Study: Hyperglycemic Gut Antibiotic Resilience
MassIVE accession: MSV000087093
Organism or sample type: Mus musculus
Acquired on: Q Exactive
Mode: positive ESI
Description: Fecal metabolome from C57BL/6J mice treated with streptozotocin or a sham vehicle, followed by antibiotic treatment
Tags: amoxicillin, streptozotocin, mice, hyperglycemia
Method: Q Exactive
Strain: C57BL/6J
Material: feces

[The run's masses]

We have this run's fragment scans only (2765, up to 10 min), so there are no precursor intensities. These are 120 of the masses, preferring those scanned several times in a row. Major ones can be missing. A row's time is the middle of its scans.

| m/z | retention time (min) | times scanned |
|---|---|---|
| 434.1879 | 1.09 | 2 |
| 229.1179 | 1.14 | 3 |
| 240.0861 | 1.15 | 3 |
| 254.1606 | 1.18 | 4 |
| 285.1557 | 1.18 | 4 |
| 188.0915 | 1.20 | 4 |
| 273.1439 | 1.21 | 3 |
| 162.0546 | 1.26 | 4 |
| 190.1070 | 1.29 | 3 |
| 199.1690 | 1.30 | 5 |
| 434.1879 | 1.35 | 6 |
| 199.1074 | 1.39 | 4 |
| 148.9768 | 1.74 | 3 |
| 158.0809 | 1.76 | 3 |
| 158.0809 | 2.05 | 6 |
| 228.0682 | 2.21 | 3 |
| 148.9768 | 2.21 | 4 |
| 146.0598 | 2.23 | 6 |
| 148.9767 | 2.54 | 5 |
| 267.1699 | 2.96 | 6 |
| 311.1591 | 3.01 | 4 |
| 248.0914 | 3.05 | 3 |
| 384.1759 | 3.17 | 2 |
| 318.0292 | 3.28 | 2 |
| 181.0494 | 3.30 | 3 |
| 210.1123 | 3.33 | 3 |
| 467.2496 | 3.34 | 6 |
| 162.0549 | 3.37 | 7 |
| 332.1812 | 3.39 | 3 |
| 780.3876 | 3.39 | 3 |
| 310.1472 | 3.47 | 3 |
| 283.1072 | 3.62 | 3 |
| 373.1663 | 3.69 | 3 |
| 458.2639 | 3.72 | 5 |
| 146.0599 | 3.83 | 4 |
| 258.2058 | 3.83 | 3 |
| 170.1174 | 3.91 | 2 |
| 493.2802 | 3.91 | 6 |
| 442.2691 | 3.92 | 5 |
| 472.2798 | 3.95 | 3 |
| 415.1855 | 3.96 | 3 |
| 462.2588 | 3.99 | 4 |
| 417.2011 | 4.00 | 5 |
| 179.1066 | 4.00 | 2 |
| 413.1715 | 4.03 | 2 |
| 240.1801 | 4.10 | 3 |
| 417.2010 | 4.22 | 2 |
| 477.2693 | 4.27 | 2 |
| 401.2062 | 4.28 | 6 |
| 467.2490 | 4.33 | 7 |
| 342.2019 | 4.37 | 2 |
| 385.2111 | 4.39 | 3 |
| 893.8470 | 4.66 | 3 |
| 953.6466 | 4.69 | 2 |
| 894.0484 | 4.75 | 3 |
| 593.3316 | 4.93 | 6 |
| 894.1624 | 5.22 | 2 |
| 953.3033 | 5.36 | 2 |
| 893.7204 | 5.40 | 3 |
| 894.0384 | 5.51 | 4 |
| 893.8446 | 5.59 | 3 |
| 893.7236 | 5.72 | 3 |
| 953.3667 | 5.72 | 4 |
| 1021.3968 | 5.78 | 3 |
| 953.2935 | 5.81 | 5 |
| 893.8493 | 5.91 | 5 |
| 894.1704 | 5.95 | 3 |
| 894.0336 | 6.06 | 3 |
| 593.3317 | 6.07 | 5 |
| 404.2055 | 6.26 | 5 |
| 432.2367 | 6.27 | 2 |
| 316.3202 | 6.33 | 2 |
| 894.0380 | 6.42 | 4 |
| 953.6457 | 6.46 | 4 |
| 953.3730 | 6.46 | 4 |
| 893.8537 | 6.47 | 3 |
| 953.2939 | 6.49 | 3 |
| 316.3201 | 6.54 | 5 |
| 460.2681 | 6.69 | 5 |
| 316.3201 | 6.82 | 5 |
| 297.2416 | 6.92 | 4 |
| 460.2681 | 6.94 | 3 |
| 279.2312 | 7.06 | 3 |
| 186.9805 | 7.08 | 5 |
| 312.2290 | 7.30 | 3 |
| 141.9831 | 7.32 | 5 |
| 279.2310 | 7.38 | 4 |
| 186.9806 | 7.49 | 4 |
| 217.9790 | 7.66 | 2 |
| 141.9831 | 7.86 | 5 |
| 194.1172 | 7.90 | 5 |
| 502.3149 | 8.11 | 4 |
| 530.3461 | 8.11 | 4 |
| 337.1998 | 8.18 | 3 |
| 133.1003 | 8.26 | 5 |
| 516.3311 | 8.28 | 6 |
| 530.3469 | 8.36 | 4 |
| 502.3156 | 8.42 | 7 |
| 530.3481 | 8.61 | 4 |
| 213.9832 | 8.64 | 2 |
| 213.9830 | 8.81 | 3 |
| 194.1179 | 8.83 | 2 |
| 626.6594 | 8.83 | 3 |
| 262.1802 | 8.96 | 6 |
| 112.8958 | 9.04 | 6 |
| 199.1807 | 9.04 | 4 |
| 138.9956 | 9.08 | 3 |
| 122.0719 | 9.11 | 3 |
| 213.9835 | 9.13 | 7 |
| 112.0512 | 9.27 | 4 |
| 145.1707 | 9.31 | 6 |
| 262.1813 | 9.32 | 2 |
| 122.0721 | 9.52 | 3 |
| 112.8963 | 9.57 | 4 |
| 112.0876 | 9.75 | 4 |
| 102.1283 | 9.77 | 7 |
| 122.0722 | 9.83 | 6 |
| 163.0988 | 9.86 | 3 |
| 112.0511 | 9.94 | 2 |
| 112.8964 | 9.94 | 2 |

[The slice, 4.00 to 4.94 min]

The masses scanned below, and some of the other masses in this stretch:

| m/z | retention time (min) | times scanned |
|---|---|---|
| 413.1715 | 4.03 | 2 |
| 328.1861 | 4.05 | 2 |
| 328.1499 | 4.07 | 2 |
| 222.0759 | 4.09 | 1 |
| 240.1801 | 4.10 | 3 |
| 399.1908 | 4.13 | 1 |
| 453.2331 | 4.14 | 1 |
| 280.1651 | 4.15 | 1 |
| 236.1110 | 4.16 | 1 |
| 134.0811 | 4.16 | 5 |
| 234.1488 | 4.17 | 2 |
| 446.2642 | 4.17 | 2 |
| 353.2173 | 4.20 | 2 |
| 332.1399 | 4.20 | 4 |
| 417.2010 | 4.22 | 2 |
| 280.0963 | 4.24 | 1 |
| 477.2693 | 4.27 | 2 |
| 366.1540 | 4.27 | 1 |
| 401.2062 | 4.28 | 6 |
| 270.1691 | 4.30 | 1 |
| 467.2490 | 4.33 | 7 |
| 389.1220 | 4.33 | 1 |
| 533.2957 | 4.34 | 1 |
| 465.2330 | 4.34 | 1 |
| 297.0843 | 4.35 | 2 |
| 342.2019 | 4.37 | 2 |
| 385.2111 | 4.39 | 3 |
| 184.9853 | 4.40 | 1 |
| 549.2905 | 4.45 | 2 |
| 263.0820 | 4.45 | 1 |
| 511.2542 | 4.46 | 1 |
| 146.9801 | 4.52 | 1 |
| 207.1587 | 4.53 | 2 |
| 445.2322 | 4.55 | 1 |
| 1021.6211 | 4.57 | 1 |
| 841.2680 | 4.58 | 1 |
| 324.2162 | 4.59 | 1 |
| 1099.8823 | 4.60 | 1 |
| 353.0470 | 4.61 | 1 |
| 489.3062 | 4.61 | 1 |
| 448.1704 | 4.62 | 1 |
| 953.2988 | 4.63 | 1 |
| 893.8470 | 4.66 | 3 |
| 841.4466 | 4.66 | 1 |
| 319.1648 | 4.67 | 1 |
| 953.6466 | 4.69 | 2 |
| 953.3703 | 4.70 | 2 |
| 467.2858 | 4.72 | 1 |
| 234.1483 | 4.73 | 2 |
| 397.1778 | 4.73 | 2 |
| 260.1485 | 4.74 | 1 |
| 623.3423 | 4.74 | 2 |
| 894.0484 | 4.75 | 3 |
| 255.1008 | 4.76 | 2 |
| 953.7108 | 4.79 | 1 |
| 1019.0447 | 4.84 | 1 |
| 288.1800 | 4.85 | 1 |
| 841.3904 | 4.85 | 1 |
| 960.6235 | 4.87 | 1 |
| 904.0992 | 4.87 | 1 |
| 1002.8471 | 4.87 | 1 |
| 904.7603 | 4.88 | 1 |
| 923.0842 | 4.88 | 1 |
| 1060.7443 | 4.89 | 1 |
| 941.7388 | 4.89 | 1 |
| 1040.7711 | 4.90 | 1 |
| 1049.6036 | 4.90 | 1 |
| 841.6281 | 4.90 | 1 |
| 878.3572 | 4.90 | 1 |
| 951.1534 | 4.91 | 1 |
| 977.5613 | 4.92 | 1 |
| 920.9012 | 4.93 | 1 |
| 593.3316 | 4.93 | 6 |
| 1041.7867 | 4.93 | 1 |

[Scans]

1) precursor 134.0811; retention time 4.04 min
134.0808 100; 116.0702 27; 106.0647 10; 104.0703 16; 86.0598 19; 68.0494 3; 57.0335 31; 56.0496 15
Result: C5H12NO3+; most likely C5H11NO3 as [M+H]+. No structure assigned. Estimated probability 0.95.
Peak formulas, by exact mass: 134.0808 = C5H12NO3+ precursor | 116.0702 = C5H10NO2+ | 104.0703 = C4H10NO2+ | 86.0598 = C4H8NO+ | 68.0494 = C4H6N+ | 57.0335 = C3H5O+ | 56.0496 = C3H6N+
Candidates for C5H11NO3 [M+H]+, with the chance of each: [4-(hydroxymethyl)-1,3-oxazolidin-4-yl]methanol, OCC1(CO)COCN1 0.30 | 6-amino-1,3-dioxepan-5-ol, NC1COCOCC1O 0.05 | none of these 0.65

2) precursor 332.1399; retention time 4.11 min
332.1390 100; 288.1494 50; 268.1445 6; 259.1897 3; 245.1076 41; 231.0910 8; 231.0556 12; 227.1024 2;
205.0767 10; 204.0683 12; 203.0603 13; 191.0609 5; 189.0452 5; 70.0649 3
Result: C17H19FN3O3+; most likely C17H18FN3O3 as [M+H]+. No structure assigned. Estimated probability 0.98.
Peak formulas, by exact mass: 332.1390 = C17H19FN3O3+ precursor | 288.1494 = C16H19FN3O+ | 231.0556 = C12H8FN2O2+ | 205.0767 = C11H10FN2O+ | 191.0609 = C10H8FN2O+ | 189.0452 = C10H6FN2O+ | 70.0649 = C4H8N+

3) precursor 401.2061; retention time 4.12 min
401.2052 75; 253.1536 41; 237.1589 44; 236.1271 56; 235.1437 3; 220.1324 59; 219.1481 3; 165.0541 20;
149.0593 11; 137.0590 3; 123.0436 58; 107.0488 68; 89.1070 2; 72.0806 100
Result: C22H29N2O5+; most likely C22H28N2O5 as [M+H]+. No structure assigned. Estimated probability 0.99.
Peak formulas, by exact mass: 401.2052 = C22H29N2O5+ precursor | 253.1536 = C13H21N2O3+ | 237.1589 = C13H21N2O2+ | 236.1271 = C13H18NO3+ | 220.1324 = C13H18NO2+ | 165.0541 = C9H9O3+ | 149.0593 = C9H9O2+ | 123.0436 = C7H7O2+ | 107.0488 = C7H7O+ | 72.0806 = C4H10N+
Candidates for C22H28N2O5 [M+H]+, with the chance of each: O=C(CCc1ccc(O)cc1)NCCCCNC(=O)CCc1ccc(O)c(O)c1 (in silico) 0.21 | none of these 0.79

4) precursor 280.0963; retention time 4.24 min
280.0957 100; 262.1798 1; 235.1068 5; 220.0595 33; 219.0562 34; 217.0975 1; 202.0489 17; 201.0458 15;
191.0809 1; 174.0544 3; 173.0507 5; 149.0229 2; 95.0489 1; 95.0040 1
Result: Probably not a sample metabolite as such: calcium adduct ion, CaC11H18N3O3+. Estimated probability 0.67.

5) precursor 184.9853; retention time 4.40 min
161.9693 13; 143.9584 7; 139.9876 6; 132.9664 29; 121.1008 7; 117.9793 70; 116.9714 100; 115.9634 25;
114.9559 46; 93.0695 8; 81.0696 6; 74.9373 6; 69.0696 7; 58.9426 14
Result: Likely inorganic or metal-containing ion. Estimated probability 0.80.

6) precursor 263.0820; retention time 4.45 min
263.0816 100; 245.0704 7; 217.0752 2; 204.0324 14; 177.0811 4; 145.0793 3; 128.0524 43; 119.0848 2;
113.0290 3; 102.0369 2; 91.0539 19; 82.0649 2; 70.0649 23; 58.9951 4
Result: C13H12FN2O3+; most likely C13H11FN2O3 as [M+H]+. No structure assigned. This scan alone may not settle the call. Estimated probability 0.89.
Peak formulas, by exact mass: 263.0816 = C13H12FN2O3+ precursor | 245.0704 = C13H10FN2O2+ | 204.0324 = C10H5FN2O2+• | 177.0811 = C10H10FN2+ | 119.0848 = C9H11+ | 91.0539 = C7H7+ | 82.0649 = C5H8N+ | 70.0649 = C4H8N+
Candidates for C13H11FN2O3 [M+H]+, with the chance of each: Nc1cc2c(cc1F)c(=O)c(C(=O)O)cn2C1CC1 0.28 | none of these 0.72

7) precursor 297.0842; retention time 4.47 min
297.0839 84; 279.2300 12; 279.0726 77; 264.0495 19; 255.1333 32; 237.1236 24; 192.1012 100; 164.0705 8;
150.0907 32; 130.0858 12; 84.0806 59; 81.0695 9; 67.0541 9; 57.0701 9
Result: Ion formula C14H12F3N2O2+; adduct and structure open. Estimated probability 0.99.
Peak formulas, by exact mass: 297.0839 = C14H12F3N2O2+ precursor | 279.0726 = C14H10F3N2O+ | 264.0495 = C13H7F3N2O+• | 164.0705 = C9H10NO2+ | 150.0907 = C9H12NO+ | 84.0806 = C5H10N+ | 81.0695 = C6H9+ | 67.0541 = C5H7+ | 57.0701 = C4H9+

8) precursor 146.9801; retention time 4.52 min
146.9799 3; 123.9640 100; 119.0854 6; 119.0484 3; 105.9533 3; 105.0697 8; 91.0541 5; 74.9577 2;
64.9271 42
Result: Likely inorganic or metal-containing ion. Estimated probability 0.80.

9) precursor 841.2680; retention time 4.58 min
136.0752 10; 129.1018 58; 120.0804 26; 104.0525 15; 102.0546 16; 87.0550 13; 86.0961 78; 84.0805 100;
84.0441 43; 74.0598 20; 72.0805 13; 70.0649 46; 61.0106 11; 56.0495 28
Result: By mass alone: 120.0804 C8H10N+, 102.0546 C4H8NO2+, 87.0550 C3H7N2O+, 86.0961 C5H12N+, 84.0805 C5H10N+, 84.0441 C4H6NO+, 74.0598 C3H8NO+, 72.0805 C4H10N+, 70.0649 C4H8N+, 56.0495 C3H6N+. Often a marker: 120.0804 (phenylalanine immonium), 86.0961 (leucine or isoleucine immonium), 84.0805 (lysine or pipecolate immonium); isomers are possible. No confident formula. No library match.

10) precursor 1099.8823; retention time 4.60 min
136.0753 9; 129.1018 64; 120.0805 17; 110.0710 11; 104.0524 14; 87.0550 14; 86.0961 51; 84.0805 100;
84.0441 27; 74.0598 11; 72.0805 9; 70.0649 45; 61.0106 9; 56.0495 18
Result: By mass alone: 120.0805 C8H10N+, 87.0550 C3H7N2O+, 86.0961 C5H12N+, 84.0805 C5H10N+, 84.0441 C4H6NO+, 74.0598 C3H8NO+, 72.0805 C4H10N+, 70.0649 C4H8N+, 56.0495 C3H6N+. Often a marker: 120.0805 (phenylalanine immonium), 86.0961 (leucine or isoleucine immonium), 84.0805 (lysine or pipecolate immonium); isomers are possible. No confident formula. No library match.

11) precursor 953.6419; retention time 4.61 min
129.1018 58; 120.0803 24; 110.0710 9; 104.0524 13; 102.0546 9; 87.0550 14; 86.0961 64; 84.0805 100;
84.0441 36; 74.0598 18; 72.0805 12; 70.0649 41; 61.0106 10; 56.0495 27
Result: By mass alone: 120.0803 C8H10N+, 102.0546 C4H8NO2+, 87.0550 C3H7N2O+, 86.0961 C5H12N+, 84.0805 C5H10N+, 84.0441 C4H6NO+, 74.0598 C3H8NO+, 72.0805 C4H10N+, 70.0649 C4H8N+, 56.0495 C3H6N+. Often a marker: 120.0803 (phenylalanine immonium), 86.0961 (leucine or isoleucine immonium), 84.0805 (lysine or pipecolate immonium); isomers are possible. No confident formula. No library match.

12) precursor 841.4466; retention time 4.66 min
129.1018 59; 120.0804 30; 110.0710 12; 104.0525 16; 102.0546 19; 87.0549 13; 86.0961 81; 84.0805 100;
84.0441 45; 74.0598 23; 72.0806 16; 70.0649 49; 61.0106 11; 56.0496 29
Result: By mass alone: 120.0804 C8H10N+, 102.0546 C4H8NO2+, 87.0549 C3H7N2O+, 86.0961 C5H12N+, 84.0805 C5H10N+, 84.0441 C4H6NO+, 74.0598 C3H8NO+, 72.0806 C4H10N+, 70.0649 C4H8N+, 56.0496 C3H6N+. Often a marker: 120.0804 (phenylalanine immonium), 86.0961 (leucine or isoleucine immonium), 84.0805 (lysine or pipecolate immonium); isomers are possible. No confident formula. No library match.

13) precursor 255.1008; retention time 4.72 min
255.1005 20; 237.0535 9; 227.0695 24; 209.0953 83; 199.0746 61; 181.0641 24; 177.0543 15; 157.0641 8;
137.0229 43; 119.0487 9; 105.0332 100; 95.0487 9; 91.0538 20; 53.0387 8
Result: [M+H]+ of C16H14O3, probably Ketoprofen, CC(C(=O)O)c1cccc(C(=O)c2ccccc2)c1. Estimated probability 0.80.
Peak formulas, by exact mass: 255.1005 = C16H15O3+ precursor | 227.0695 = C14H11O3+ | 209.0953 = C15H13O+ | 199.0746 = C13H11O2+ | 181.0641 = C13H9O+ (piece *c1cccc(C(=O)c2ccccc2)c1) | 177.0543 = C10H9O3+ (piece *C(=O)c1cccc(C(C)C(=O)O)c1) | 157.0641 = C11H9O+ | 137.0229 = C7H5O3+ | 119.0487 = C8H7O+ | 105.0332 = C7H5O+ benzoyl | 95.0487 = C6H7O+ | 91.0538 = C7H7+ benzyl/tropylium | 53.0387 = C4H5+
Candidates for C16H14O3 [M+H]+, with the chance of each: Ketoprofen, CC(C(=O)O)c1cccc(C(=O)c2ccccc2)c1 0.80 | 2-(9H-xanthen-2-yl)propanoic acid, CC(C(=O)O)c1ccc2c(c1)Cc1ccccc1O2 0.07 | 1-(4-benzoylphenyl)-2-hydroxypropan-1-one, CC(O)C(=O)c1ccc(C(=O)c2ccccc2)cc1 0.04 | none of these 0.09

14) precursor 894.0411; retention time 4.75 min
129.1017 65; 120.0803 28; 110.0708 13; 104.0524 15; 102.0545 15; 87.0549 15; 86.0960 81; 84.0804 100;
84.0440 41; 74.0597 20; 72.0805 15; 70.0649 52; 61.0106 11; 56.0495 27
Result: By mass alone: 120.0803 C8H10N+, 110.0708 C5H8N3+, 102.0545 C4H8NO2+, 87.0549 C3H7N2O+, 86.0960 C5H12N+, 84.0804 C5H10N+, 84.0440 C4H6NO+, 74.0597 C3H8NO+, 72.0805 C4H10N+, 70.0649 C4H8N+, 56.0495 C3H6N+. Often a marker: 120.0803 (phenylalanine immonium), 86.0960 (leucine or isoleucine immonium), 84.0804 (lysine or pipecolate immonium); isomers are possible. No confident formula. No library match.

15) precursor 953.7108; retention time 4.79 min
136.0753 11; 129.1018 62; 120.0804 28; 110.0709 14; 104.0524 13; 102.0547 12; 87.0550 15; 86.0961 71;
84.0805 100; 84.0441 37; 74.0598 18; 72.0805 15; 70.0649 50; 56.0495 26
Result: By mass alone: 120.0804 C8H10N+, 102.0547 C4H8NO2+, 87.0550 C3H7N2O+, 86.0961 C5H12N+, 84.0805 C5H10N+, 84.0441 C4H6NO+, 74.0598 C3H8NO+, 72.0805 C4H10N+, 70.0649 C4H8N+, 56.0495 C3H6N+. Often a marker: 120.0804 (phenylalanine immonium), 86.0961 (leucine or isoleucine immonium), 84.0805 (lysine or pipecolate immonium); isomers are possible. No confident formula. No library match.

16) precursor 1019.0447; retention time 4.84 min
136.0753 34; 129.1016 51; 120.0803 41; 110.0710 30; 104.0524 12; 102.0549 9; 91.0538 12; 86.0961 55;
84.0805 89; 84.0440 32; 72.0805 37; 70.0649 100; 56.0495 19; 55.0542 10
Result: By mass alone: 120.0803 C8H10N+, 102.0549 C4H8NO2+, 91.0538 C7H7+, 86.0961 C5H12N+, 84.0805 C5H10N+, 84.0440 C4H6NO+, 72.0805 C4H10N+, 70.0649 C4H8N+, 56.0495 C3H6N+, 55.0542 C4H7+. Often a marker: 120.0803 (phenylalanine immonium), 86.0961 (leucine or isoleucine immonium), 84.0805 (lysine or pipecolate immonium); isomers are possible. No confident formula. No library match.

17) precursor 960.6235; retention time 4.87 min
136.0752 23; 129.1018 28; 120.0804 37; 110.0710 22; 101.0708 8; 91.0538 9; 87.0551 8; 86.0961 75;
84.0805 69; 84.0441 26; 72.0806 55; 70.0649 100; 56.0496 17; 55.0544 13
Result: By mass alone: 120.0804 C8H10N+, 101.0708 C4H9N2O+, 91.0538 C7H7+, 87.0551 C3H7N2O+, 86.0961 C5H12N+, 84.0805 C5H10N+, 84.0441 C4H6NO+, 72.0806 C4H10N+, 70.0649 C4H8N+, 56.0496 C3H6N+, 55.0544 C4H7+. Often a marker: 120.0804 (phenylalanine immonium), 86.0961 (leucine or isoleucine immonium), 84.0805 (lysine or pipecolate immonium); isomers are possible. No confident formula. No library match.

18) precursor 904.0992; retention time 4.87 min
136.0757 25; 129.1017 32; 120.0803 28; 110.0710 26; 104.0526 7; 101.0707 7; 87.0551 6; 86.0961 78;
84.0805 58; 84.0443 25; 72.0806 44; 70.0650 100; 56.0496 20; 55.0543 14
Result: By mass alone: 136.0757 C8H10NO+, 120.0803 C8H10N+, 101.0707 C4H9N2O+, 87.0551 C3H7N2O+, 86.0961 C5H12N+, 84.0805 C5H10N+, 84.0443 C4H6NO+, 72.0806 C4H10N+, 70.0650 C4H8N+, 56.0496 C3H6N+, 55.0543 C4H7+. Often a marker: 136.0757 (tyrosine immonium), 120.0803 (phenylalanine immonium), 86.0961 (leucine or isoleucine immonium); isomers are possible. No confident formula. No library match.

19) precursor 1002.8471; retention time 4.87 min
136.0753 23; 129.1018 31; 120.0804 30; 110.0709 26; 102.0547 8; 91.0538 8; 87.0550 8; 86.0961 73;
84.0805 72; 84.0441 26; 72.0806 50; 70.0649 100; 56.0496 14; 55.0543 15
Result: By mass alone: 120.0804 C8H10N+, 102.0547 C4H8NO2+, 91.0538 C7H7+, 87.0550 C3H7N2O+, 86.0961 C5H12N+, 84.0805 C5H10N+, 84.0441 C4H6NO+, 72.0806 C4H10N+, 70.0649 C4H8N+, 56.0496 C3H6N+, 55.0543 C4H7+. Often a marker: 120.0804 (phenylalanine immonium), 86.0961 (leucine or isoleucine immonium), 84.0805 (lysine or pipecolate immonium); isomers are possible. No confident formula. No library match.

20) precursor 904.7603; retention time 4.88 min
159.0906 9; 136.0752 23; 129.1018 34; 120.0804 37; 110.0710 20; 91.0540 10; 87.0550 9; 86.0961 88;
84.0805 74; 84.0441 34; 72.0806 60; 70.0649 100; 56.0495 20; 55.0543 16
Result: By mass alone: 159.0906 C10H11N2+, 120.0804 C8H10N+, 91.0540 C7H7+, 87.0550 C3H7N2O+, 86.0961 C5H12N+, 84.0805 C5H10N+, 84.0441 C4H6NO+, 72.0806 C4H10N+, 70.0649 C4H8N+, 56.0495 C3H6N+, 55.0543 C4H7+. Often a marker: 120.0804 (phenylalanine immonium), 86.0961 (leucine or isoleucine immonium), 84.0805 (lysine or pipecolate immonium); isomers are possible. No confident formula. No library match.

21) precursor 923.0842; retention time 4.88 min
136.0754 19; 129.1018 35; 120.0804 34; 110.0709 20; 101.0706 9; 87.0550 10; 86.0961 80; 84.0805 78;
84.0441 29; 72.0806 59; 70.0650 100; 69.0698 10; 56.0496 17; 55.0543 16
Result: By mass alone: 136.0754 C8H10NO+, 120.0804 C8H10N+, 101.0706 C4H9N2O+, 87.0550 C3H7N2O+, 86.0961 C5H12N+, 84.0805 C5H10N+, 84.0441 C4H6NO+, 72.0806 C4H10N+, 70.0650 C4H8N+, 69.0698 C5H9+, 56.0496 C3H6N+, 55.0543 C4H7+. Often a marker: 136.0754 (tyrosine immonium), 120.0804 (phenylalanine immonium), 86.0961 (leucine or isoleucine immonium); isomers are possible. No confident formula. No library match.

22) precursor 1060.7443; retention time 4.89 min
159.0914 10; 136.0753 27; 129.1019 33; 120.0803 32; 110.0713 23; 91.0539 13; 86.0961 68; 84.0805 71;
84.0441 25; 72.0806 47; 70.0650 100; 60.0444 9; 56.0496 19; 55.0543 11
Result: By mass alone: 159.0914 C10H11N2+, 120.0803 C8H10N+, 91.0539 C7H7+, 86.0961 C5H12N+, 84.0805 C5H10N+, 84.0441 C4H6NO+, 72.0806 C4H10N+, 70.0650 C4H8N+, 60.0444 C2H6NO+, 56.0496 C3H6N+, 55.0543 C4H7+. Often a marker: 120.0803 (phenylalanine immonium), 86.0961 (leucine or isoleucine immonium), 84.0805 (lysine or pipecolate immonium); isomers are possible. No confident formula. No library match.

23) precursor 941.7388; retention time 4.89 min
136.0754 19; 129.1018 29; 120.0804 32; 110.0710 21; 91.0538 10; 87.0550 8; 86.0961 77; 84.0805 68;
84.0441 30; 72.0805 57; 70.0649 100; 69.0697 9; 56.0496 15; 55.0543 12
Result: By mass alone: 136.0754 C8H10NO+, 120.0804 C8H10N+, 91.0538 C7H7+, 87.0550 C3H7N2O+, 86.0961 C5H12N+, 84.0805 C5H10N+, 84.0441 C4H6NO+, 72.0805 C4H10N+, 70.0649 C4H8N+, 69.0697 C5H9+, 56.0496 C3H6N+, 55.0543 C4H7+. Often a marker: 136.0754 (tyrosine immonium), 120.0804 (phenylalanine immonium), 86.0961 (leucine or isoleucine immonium); isomers are possible. No confident formula. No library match.

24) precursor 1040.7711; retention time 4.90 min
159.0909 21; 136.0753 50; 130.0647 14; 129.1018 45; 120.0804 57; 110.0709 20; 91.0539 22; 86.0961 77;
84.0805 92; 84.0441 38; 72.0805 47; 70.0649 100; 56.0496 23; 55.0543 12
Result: By mass alone: 159.0909 C10H11N2+, 130.0647 C9H8N+, 120.0804 C8H10N+, 91.0539 C7H7+, 86.0961 C5H12N+, 84.0805 C5H10N+, 84.0441 C4H6NO+, 72.0805 C4H10N+, 70.0649 C4H8N+, 56.0496 C3H6N+, 55.0543 C4H7+. Often a marker: 159.0909 (tryptophan immonium), 120.0804 (phenylalanine immonium), 91.0539 (benzyl or tropylium); isomers are possible. No confident formula. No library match.

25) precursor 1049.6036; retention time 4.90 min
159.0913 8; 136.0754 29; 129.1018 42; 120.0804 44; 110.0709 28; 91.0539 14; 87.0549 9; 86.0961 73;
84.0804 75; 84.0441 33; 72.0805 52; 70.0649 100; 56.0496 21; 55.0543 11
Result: Ion formula probably C52H93N2O15S2+. Another ion of the same compound would help confirm this. Estimated probability 0.86.
Peak formulas, by exact mass: 159.0913 = C10H11N2+ | 136.0754 = C8H10NO+ | 129.1018 = C6H13N2O+ | 120.0804 = C8H10N+ | 91.0539 = C7H7+ | 87.0549 = C3H7N2O+ | 86.0961 = C5H12N+ | 84.0804 = C5H10N+ | 84.0441 = C4H6NO+ | 72.0805 = C4H10N+ | 70.0649 = C4H8N+ | 56.0496 = C3H6N+ | 55.0543 = C4H7+

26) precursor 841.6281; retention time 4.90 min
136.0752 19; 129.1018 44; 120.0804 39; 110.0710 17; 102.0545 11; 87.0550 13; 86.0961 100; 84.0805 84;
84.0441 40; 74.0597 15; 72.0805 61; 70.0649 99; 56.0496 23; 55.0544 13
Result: By mass alone: 120.0804 C8H10N+, 102.0545 C4H8NO2+, 87.0550 C3H7N2O+, 86.0961 C5H12N+, 84.0805 C5H10N+, 84.0441 C4H6NO+, 74.0597 C3H8NO+, 72.0805 C4H10N+, 70.0649 C4H8N+, 56.0496 C3H6N+, 55.0544 C4H7+. Often a marker: 120.0804 (phenylalanine immonium), 86.0961 (leucine or isoleucine immonium), 84.0805 (lysine or pipecolate immonium); isomers are possible. No confident formula. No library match.

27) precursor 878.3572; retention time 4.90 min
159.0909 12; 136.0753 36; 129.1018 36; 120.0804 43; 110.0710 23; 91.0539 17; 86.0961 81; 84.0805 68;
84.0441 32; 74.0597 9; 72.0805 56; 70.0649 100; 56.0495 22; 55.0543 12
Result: By mass alone: 159.0909 C10H11N2+, 120.0804 C8H10N+, 91.0539 C7H7+, 86.0961 C5H12N+, 84.0805 C5H10N+, 84.0441 C4H6NO+, 74.0597 C3H8NO+, 72.0805 C4H10N+, 70.0649 C4H8N+, 56.0495 C3H6N+, 55.0543 C4H7+. Often a marker: 120.0804 (phenylalanine immonium), 91.0539 (benzyl or tropylium), 86.0961 (leucine or isoleucine immonium); isomers are possible. No confident formula. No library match.

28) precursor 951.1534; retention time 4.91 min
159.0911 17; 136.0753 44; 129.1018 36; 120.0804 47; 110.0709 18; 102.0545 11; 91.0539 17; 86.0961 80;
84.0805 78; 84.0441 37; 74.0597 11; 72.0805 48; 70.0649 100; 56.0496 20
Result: By mass alone: 159.0911 C10H11N2+, 120.0804 C8H10N+, 102.0545 C4H8NO2+, 91.0539 C7H7+, 86.0961 C5H12N+, 84.0805 C5H10N+, 84.0441 C4H6NO+, 74.0597 C3H8NO+, 72.0805 C4H10N+, 70.0649 C4H8N+, 56.0496 C3H6N+. Often a marker: 159.0911 (tryptophan immonium), 120.0804 (phenylalanine immonium), 91.0539 (benzyl or tropylium); isomers are possible. No confident formula. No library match.

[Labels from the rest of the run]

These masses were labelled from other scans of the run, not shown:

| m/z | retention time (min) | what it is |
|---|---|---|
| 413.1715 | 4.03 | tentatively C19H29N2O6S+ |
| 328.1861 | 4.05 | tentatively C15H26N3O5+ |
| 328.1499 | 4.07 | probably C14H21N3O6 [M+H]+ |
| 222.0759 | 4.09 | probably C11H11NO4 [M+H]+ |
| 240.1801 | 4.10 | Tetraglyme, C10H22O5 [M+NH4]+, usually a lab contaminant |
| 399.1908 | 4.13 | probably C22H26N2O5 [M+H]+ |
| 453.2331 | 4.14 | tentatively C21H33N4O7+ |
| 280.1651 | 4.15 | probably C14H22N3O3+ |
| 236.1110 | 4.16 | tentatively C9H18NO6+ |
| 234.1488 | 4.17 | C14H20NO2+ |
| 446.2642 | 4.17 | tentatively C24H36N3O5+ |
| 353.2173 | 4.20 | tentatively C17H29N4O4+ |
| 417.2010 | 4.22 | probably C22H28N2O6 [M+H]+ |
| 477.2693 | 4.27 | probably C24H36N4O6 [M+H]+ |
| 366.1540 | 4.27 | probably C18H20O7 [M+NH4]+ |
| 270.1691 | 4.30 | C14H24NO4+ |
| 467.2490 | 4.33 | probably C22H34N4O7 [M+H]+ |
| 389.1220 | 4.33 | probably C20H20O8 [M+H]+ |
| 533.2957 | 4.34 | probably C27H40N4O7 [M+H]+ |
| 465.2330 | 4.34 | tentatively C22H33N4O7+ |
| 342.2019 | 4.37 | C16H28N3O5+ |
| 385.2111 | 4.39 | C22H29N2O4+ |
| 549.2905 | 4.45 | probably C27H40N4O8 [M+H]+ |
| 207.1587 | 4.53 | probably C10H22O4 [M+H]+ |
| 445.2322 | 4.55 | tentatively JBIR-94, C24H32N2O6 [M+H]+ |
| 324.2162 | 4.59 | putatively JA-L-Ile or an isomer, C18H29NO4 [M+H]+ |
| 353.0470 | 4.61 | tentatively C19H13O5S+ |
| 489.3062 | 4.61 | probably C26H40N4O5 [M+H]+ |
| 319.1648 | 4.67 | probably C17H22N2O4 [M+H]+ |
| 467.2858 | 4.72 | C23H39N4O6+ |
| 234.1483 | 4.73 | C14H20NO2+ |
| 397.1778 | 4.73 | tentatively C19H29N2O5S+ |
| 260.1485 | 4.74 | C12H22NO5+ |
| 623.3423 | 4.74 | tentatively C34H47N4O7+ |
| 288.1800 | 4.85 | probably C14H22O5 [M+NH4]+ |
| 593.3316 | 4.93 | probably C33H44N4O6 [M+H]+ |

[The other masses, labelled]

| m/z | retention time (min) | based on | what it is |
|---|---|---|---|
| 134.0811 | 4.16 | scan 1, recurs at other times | probably C5H11NO3 [M+H]+ (perhaps background, or a peak's tail) |
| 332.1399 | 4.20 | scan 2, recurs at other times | probably C17H18FN3O3 [M+H]+ (perhaps background, or a peak's tail) |
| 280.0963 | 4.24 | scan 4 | probably a calcium adduct ion |
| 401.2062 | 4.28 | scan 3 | probably C22H28N2O5 [M+H]+ |
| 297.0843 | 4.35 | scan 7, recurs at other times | C14H12F3N2O2+ (perhaps background, or a peak's tail) |
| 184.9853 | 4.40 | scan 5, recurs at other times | probably an inorganic or metal-containing ion (perhaps background, or a peak's tail) |
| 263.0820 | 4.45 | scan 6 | probably C13H11FN2O3 [M+H]+ |
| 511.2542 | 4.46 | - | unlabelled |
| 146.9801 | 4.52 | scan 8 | probably an inorganic or metal-containing ion |
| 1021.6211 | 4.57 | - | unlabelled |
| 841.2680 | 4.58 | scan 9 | unlabelled |
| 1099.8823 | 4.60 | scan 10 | unlabelled |
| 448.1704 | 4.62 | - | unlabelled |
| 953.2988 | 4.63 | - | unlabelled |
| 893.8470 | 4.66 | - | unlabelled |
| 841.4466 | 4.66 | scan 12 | unlabelled |
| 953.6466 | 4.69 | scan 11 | unlabelled |
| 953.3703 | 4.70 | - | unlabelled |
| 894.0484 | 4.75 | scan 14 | unlabelled |
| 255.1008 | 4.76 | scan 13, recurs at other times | likely Ketoprofen, C16H14O3 [M+H]+ (perhaps background, or a peak's tail) |
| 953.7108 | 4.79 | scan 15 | unlabelled |
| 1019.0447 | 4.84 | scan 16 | unlabelled |
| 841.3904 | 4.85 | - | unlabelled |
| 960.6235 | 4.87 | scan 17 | unlabelled |
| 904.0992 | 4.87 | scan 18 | unlabelled |
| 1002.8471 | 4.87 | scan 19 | unlabelled |
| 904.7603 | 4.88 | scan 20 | unlabelled |
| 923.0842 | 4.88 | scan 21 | unlabelled |
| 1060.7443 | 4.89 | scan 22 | unlabelled |
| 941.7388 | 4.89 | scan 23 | unlabelled |
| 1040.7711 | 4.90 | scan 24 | unlabelled |
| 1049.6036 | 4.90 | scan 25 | tentatively C52H93N2O15S2+ |
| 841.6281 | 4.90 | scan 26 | unlabelled |
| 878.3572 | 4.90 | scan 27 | unlabelled |
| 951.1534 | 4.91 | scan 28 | unlabelled |
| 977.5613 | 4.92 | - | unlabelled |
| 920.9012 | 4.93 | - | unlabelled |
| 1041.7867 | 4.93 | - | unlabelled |